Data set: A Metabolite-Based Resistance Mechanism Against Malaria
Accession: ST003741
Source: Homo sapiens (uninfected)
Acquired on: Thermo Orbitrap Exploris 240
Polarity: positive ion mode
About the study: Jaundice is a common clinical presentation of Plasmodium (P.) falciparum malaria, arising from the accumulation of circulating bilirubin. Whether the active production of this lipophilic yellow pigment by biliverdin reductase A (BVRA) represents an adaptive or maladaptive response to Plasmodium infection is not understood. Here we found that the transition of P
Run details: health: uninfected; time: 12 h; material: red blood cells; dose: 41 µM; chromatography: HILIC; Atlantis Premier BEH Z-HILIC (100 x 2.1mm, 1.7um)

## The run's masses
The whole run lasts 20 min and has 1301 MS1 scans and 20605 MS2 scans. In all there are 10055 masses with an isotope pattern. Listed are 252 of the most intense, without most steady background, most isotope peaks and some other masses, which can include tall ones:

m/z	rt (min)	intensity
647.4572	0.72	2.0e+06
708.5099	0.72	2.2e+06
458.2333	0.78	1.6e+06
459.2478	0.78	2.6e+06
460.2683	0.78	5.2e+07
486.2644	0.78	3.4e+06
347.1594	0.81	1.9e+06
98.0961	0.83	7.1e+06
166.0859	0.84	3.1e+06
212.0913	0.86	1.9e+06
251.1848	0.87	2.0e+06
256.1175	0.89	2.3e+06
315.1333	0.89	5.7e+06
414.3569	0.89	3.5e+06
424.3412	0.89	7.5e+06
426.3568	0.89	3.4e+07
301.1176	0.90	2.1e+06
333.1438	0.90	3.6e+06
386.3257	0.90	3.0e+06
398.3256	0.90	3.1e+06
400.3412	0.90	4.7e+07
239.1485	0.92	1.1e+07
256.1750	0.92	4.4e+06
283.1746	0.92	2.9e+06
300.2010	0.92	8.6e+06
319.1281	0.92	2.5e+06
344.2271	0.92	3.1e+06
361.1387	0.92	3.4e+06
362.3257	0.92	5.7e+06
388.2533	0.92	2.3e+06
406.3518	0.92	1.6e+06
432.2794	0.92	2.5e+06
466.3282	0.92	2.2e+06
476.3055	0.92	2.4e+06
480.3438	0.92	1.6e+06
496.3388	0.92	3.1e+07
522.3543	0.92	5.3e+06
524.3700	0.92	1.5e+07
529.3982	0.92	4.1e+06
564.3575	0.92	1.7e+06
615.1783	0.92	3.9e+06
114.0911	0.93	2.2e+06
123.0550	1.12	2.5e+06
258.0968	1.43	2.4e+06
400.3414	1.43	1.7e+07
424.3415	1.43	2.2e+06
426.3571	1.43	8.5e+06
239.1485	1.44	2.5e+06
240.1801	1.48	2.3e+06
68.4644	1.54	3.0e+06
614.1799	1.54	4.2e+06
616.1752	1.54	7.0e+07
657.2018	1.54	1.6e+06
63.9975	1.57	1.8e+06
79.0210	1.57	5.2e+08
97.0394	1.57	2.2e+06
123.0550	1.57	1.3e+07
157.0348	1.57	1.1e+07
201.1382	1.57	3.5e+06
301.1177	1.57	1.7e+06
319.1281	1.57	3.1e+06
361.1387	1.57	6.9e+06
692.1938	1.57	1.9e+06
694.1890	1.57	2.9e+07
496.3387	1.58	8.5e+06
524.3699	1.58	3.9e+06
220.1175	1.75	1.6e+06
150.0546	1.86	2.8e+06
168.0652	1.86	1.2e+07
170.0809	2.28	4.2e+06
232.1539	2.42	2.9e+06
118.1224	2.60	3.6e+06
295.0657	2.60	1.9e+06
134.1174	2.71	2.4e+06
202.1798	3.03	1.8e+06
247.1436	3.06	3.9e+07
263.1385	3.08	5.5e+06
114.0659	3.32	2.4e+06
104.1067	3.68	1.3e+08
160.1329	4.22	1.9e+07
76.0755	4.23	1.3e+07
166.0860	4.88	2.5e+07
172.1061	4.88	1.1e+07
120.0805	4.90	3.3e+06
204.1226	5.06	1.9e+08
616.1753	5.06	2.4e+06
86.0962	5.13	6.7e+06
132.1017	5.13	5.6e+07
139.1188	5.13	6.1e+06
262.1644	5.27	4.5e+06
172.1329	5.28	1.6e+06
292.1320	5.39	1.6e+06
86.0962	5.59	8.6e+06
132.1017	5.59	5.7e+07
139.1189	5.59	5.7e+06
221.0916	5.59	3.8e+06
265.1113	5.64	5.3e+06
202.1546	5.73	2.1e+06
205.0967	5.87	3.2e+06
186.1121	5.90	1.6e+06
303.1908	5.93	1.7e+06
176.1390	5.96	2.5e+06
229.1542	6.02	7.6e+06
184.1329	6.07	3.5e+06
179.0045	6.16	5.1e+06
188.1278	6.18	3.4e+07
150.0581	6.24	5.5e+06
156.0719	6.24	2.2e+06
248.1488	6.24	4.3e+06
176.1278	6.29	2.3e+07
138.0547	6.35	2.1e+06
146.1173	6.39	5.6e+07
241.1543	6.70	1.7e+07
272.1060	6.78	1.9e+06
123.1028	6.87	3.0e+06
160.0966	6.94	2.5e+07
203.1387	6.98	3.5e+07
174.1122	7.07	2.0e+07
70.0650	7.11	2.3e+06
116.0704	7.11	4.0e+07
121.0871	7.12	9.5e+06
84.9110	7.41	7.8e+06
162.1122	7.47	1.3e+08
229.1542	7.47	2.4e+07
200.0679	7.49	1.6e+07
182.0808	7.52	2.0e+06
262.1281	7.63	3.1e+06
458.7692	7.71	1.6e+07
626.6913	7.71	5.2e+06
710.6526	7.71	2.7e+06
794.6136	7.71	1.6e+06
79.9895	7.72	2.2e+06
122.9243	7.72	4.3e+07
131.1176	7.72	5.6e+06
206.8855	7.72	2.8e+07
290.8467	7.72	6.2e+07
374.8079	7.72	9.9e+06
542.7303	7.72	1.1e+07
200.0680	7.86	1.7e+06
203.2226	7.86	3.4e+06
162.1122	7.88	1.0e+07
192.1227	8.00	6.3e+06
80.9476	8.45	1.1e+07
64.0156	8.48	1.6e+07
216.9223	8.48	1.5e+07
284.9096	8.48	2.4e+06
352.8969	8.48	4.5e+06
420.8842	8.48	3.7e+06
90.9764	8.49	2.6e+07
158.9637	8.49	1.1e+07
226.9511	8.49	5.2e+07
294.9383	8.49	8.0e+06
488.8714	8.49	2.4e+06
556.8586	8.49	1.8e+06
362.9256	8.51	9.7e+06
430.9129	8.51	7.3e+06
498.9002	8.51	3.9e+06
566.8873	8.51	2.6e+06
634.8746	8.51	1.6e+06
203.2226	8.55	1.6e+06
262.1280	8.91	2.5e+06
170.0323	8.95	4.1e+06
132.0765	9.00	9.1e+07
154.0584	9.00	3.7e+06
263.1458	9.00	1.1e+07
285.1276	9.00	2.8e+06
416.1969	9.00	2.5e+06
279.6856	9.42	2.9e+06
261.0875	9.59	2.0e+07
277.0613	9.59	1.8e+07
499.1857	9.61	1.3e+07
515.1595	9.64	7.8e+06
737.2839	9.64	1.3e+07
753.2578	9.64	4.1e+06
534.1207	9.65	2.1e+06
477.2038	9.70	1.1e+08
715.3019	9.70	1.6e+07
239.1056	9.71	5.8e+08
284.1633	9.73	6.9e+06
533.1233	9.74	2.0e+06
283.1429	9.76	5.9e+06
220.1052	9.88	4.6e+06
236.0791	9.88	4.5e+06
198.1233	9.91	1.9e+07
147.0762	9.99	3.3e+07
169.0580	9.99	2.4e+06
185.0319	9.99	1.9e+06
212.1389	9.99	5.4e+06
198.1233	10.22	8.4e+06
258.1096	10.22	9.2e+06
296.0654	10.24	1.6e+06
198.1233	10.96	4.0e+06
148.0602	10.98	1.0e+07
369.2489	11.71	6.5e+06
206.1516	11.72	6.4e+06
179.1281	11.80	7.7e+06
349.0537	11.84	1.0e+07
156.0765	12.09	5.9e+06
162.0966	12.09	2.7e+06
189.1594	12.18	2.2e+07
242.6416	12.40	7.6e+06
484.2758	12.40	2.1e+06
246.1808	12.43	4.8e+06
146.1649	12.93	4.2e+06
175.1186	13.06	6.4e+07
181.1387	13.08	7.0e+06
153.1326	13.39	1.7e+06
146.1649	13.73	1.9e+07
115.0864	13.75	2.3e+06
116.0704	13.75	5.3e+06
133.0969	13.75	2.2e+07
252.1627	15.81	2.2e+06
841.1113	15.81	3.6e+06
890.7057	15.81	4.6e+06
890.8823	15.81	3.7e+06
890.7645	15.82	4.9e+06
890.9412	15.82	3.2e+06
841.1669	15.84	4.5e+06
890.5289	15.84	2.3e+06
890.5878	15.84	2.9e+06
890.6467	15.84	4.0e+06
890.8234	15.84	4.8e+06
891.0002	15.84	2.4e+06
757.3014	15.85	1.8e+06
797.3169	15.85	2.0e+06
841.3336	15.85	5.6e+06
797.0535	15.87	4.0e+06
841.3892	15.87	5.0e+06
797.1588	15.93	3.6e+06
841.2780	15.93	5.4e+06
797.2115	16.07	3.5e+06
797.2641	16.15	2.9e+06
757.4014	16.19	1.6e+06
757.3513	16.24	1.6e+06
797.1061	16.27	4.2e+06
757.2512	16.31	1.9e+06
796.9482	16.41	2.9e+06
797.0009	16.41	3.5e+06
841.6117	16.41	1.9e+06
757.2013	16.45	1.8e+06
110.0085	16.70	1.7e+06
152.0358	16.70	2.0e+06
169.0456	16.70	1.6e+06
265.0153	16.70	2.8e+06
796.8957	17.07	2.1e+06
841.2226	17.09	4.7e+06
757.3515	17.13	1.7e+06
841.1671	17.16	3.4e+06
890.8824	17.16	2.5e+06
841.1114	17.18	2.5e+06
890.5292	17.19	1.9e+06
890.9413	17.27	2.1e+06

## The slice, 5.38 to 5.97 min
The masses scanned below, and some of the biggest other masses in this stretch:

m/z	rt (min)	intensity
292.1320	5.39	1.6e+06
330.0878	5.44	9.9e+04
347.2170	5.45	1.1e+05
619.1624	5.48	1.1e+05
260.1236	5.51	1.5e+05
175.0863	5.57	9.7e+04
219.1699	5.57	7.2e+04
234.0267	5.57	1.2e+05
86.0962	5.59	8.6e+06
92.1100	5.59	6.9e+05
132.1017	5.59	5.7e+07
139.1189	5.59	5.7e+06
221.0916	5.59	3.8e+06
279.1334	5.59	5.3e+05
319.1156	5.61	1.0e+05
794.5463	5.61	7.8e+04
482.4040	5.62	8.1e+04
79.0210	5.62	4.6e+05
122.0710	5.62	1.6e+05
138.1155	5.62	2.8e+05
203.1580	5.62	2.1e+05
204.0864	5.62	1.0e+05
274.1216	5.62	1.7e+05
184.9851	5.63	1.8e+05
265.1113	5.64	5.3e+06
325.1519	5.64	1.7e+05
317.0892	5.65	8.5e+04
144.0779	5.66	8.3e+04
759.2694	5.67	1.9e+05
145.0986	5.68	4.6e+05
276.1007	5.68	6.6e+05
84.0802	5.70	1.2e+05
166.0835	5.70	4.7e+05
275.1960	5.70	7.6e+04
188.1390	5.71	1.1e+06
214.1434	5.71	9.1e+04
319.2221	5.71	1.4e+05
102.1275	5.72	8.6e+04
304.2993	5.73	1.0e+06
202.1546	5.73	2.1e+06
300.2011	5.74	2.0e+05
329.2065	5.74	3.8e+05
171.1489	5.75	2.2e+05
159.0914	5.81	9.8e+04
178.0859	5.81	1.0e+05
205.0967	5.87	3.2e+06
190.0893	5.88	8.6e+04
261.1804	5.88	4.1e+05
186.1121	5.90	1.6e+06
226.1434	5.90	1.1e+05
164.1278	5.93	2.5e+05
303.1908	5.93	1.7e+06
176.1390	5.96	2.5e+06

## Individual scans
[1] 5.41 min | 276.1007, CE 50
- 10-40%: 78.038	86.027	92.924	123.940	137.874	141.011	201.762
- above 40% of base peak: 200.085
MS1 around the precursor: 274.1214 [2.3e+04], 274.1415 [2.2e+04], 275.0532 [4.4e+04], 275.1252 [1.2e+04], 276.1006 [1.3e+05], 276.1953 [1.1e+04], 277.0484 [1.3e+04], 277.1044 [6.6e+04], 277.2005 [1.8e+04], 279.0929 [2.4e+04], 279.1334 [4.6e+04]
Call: Unassigned.

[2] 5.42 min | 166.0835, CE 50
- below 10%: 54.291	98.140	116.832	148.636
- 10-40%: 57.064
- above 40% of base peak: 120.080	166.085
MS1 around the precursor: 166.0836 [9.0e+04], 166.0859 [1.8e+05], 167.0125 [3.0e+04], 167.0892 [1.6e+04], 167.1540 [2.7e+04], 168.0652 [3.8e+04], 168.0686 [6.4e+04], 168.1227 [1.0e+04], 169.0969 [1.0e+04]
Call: Ion formula C7H13NNaO2+; adduct and structure open. This ion alone may not settle the call.

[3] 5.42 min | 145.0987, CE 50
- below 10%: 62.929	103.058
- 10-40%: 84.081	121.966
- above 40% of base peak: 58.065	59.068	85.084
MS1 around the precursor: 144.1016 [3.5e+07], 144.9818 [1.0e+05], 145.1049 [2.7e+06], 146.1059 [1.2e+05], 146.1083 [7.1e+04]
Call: Low-mass fragments fit 84.081 C5H10N+, 58.065 C3H8N+. The spectrum may be mixed.

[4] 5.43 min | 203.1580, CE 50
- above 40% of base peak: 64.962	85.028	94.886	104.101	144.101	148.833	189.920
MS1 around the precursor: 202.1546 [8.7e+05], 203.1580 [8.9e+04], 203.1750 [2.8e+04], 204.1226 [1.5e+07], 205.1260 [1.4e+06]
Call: Ion formula probably C9H20N3O2+. The selected precursor is its M+1 isotope peak.

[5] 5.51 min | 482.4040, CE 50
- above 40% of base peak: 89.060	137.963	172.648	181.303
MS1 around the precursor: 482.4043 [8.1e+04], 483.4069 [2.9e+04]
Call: Ion formula probably C25H56NO7+. This scan alone may not settle the call. Some main peaks are unassigned, so the spectrum may be mixed.

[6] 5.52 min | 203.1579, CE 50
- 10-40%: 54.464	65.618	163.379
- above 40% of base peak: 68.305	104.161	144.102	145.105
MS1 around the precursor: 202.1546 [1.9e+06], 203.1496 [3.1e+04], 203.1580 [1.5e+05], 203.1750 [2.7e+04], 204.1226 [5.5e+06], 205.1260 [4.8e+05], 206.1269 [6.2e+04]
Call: Ion formula C9H20N3O2+; adduct and structure open. The selected precursor is its M+1 isotope peak.

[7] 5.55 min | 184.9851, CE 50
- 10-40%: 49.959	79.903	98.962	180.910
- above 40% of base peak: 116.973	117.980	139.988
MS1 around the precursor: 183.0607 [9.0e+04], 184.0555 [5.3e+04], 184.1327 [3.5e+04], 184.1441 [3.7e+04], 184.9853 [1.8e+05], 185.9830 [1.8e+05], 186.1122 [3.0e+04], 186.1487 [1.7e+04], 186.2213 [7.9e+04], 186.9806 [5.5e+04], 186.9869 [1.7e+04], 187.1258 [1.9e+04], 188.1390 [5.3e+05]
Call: Likely inorganic or metal-containing ion.

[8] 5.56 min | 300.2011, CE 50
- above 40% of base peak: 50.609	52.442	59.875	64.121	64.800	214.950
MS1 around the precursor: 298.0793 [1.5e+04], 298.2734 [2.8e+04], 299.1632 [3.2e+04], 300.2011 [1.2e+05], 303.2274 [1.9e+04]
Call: Ion formula C12H30NO7+; adduct and structure open. This scan alone may not settle the call. Some main peaks are unassigned, so the spectrum may be mixed.

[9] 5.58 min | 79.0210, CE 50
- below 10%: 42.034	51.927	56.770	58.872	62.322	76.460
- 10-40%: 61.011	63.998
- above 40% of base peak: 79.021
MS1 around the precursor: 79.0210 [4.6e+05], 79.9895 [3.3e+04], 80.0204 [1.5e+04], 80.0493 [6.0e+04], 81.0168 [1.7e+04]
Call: [M+H]+ of C2H6OS, probably Dimethyl sulfoxide, C[S+](C)[O-].
Annotated peaks: m/z 61.011 C2H5S+ (H2O lost); m/z 79.021 precursor
Structure candidates for C2H6OS [M+H]+, most likely first: Dimethyl sulfoxide, C[S+](C)[O-] 0.88; other 0.12

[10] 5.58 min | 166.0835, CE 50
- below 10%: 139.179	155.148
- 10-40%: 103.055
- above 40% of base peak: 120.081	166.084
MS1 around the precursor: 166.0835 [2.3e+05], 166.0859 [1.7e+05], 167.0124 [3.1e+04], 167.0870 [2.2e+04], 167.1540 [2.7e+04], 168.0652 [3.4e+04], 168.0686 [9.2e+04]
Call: Ion formula C7H13NNaO2+; adduct and structure open. This ion alone may not settle the call.

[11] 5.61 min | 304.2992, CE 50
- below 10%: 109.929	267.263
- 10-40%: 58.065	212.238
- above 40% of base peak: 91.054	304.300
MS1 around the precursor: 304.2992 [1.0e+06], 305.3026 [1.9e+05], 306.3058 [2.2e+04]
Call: Ion formula C21H38N+; adduct and structure open. Likely class: Benzene and substituted derivatives.
Annotated peaks: m/z 58.065 C3H8N+; m/z 91.054 C7H7+; m/z 212.238 C14H30N+ (C7H8 lost); m/z 304.300 precursor

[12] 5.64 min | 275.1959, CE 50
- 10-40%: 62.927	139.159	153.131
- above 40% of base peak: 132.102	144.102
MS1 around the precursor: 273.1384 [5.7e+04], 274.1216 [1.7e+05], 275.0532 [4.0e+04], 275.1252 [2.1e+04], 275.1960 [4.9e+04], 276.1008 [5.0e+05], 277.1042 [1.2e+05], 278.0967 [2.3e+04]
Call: C13H27N2O4+; most likely C13H26N2O4 as [M+H]+. No structure assigned. Likely class: Carboxylic acids and derivatives. The spectrum may be mixed.
Annotated peaks: m/z 132.102 C6H14NO2+; m/z 144.102 C7H14NO2+

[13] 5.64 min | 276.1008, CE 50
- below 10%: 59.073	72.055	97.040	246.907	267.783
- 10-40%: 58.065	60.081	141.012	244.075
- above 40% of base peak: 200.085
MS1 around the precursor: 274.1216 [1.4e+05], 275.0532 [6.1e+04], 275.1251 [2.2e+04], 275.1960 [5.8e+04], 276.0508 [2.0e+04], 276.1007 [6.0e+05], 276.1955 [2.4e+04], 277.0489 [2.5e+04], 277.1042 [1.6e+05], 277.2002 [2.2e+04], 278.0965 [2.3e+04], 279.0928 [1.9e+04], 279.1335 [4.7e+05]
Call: Neutral losses: CH4O to 244.075. Low-mass fragments fit 60.081 C3H10N+, 58.065 C3H8N+.

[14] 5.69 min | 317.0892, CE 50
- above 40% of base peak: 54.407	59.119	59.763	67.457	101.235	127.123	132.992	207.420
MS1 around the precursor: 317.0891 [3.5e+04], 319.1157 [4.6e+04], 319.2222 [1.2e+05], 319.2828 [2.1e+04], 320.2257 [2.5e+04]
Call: Ion formula probably C14H18KN2O4+. This ion alone may not settle the call. Some main peaks are unassigned, so the spectrum may be mixed.

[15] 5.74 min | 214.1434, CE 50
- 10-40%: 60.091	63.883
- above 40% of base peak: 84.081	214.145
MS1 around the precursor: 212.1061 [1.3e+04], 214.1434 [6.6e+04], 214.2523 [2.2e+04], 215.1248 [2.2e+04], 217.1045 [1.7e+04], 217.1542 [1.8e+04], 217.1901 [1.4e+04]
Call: C11H20NO3+; most likely C11H19NO3 as [M+H]+. No structure assigned.

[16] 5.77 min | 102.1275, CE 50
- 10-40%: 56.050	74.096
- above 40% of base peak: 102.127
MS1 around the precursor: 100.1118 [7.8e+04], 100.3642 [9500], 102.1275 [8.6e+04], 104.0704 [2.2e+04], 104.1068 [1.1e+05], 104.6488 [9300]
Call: Ion formula C6H16N+; adduct and structure open. This scan alone may not settle the call.

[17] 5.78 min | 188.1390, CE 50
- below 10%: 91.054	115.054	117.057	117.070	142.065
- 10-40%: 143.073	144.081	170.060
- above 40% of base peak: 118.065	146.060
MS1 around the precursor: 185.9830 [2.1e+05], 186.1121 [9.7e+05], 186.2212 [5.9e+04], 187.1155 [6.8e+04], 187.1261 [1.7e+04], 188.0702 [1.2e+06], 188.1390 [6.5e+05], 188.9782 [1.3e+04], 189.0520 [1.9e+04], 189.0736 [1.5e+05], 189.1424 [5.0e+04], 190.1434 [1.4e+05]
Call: No annotation. The spectrum may be mixed.

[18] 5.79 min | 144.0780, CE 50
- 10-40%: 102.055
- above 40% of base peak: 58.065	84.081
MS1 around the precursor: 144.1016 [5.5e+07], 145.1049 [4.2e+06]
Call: Ion formula probably C8H11NNa+. This ion alone may not settle the call. The spectrum may be mixed.
Annotated peaks: m/z 58.065 C3H8N+ (C5H3Na lost); m/z 84.081 C5H10N+ (C3HNa lost)

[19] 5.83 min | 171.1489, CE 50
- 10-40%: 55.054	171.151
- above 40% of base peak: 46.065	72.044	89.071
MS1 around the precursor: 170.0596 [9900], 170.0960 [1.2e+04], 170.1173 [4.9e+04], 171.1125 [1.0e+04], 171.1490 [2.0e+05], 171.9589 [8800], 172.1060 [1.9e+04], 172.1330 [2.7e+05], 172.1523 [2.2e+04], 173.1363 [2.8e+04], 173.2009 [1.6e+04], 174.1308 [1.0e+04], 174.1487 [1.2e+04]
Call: C9H19N2O+; most likely C9H18N2O as [M+H]+. No structure assigned.
Annotated peaks: m/z 46.065 C2H8N+; m/z 55.054 C4H7+; m/z 72.044 C3H6NO+ (C6H13N lost); m/z 89.071 C3H9N2O+ (C6H10 lost); m/z 171.151 precursor
Structure candidates for C9H18N2O [M+H]+, most likely first: 3-Cyclohexyl-1,1-dimethylurea, CN(C)C(=O)NC1CCCCC1 0.31; other 0.69

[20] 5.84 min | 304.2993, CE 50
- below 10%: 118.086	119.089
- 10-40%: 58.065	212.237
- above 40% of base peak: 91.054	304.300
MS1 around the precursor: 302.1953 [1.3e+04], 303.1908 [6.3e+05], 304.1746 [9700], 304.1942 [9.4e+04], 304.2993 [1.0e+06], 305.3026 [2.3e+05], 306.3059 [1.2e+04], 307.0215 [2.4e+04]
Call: Ion formula C21H38N+; adduct and structure open. Likely class: Benzene and substituted derivatives.
Annotated peaks: m/z 58.065 C3H8N+; m/z 91.054 C7H7+; m/z 212.237 C14H30N+ (C7H8 lost); m/z 304.300 precursor

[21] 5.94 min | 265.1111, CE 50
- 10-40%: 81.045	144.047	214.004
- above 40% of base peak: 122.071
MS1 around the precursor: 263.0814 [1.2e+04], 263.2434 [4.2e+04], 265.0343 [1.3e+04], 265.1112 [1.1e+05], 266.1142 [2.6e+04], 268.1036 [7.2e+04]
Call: Ion formula C12H17N4OS+; adduct and structure open. Likely class: Diazines.
Annotated peaks: m/z 81.045 C4H5N2+; m/z 122.071 C6H8N3+; m/z 144.047 C6H10NOS+

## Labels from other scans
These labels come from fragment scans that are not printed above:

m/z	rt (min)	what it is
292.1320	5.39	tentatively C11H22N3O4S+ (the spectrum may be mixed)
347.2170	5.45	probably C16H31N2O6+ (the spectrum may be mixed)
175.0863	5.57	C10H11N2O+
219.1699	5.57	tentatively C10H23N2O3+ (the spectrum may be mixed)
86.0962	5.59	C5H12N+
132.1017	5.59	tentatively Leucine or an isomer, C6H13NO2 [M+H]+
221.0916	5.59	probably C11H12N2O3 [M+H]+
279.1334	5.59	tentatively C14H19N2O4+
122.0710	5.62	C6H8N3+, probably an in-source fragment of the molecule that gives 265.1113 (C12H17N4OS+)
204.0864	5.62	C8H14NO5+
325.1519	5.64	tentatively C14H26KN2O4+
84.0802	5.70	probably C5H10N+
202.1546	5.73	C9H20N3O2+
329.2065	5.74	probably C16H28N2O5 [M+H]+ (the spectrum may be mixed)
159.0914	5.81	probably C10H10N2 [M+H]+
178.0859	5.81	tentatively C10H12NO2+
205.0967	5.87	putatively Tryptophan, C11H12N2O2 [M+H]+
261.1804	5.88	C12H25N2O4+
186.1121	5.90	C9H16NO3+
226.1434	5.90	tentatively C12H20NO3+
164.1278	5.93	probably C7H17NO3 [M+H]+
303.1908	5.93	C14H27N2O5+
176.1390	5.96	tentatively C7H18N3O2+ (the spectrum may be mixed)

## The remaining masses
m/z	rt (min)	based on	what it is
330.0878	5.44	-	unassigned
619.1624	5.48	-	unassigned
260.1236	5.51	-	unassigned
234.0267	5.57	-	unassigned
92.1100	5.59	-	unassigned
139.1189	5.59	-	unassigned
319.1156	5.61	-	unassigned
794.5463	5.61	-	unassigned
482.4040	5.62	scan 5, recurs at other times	tentatively C25H56NO7+ (the spectrum may be mixed) (perhaps background, or a peak's tail)
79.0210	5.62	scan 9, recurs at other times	likely Dimethyl sulfoxide, C2H6OS [M+H]+, usually a lab contaminant (perhaps background, or a peak's tail)
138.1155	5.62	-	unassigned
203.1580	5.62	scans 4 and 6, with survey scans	probably an isotope peak of 202.1546
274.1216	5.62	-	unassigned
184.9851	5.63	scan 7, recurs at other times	probably an inorganic or metal-containing ion (perhaps background, or a peak's tail)
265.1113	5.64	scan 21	C12H17N4OS+
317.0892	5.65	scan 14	tentatively C14H18KN2O4+ (the spectrum may be mixed)
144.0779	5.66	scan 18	tentatively C8H11NNa+ (the spectrum may be mixed)
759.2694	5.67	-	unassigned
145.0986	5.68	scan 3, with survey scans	probably an isotope peak of 144.1016
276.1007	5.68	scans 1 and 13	unassigned
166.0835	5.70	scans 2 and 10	probably C7H13NNaO2+
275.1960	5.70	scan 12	probably C13H26N2O4 [M+H]+ (the spectrum may be mixed)
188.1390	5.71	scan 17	unassigned
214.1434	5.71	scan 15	probably C11H19NO3 [M+H]+
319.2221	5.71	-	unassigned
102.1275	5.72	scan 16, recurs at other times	probably C6H16N+ (perhaps background, or a peak's tail)
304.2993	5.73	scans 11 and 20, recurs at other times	C21H38N+ (perhaps background, or a peak's tail)
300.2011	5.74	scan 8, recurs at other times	probably C12H30NO7+ (the spectrum may be mixed) (perhaps background, or a peak's tail)
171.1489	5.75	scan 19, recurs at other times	probably C9H18N2O [M+H]+ (perhaps background, or a peak's tail)
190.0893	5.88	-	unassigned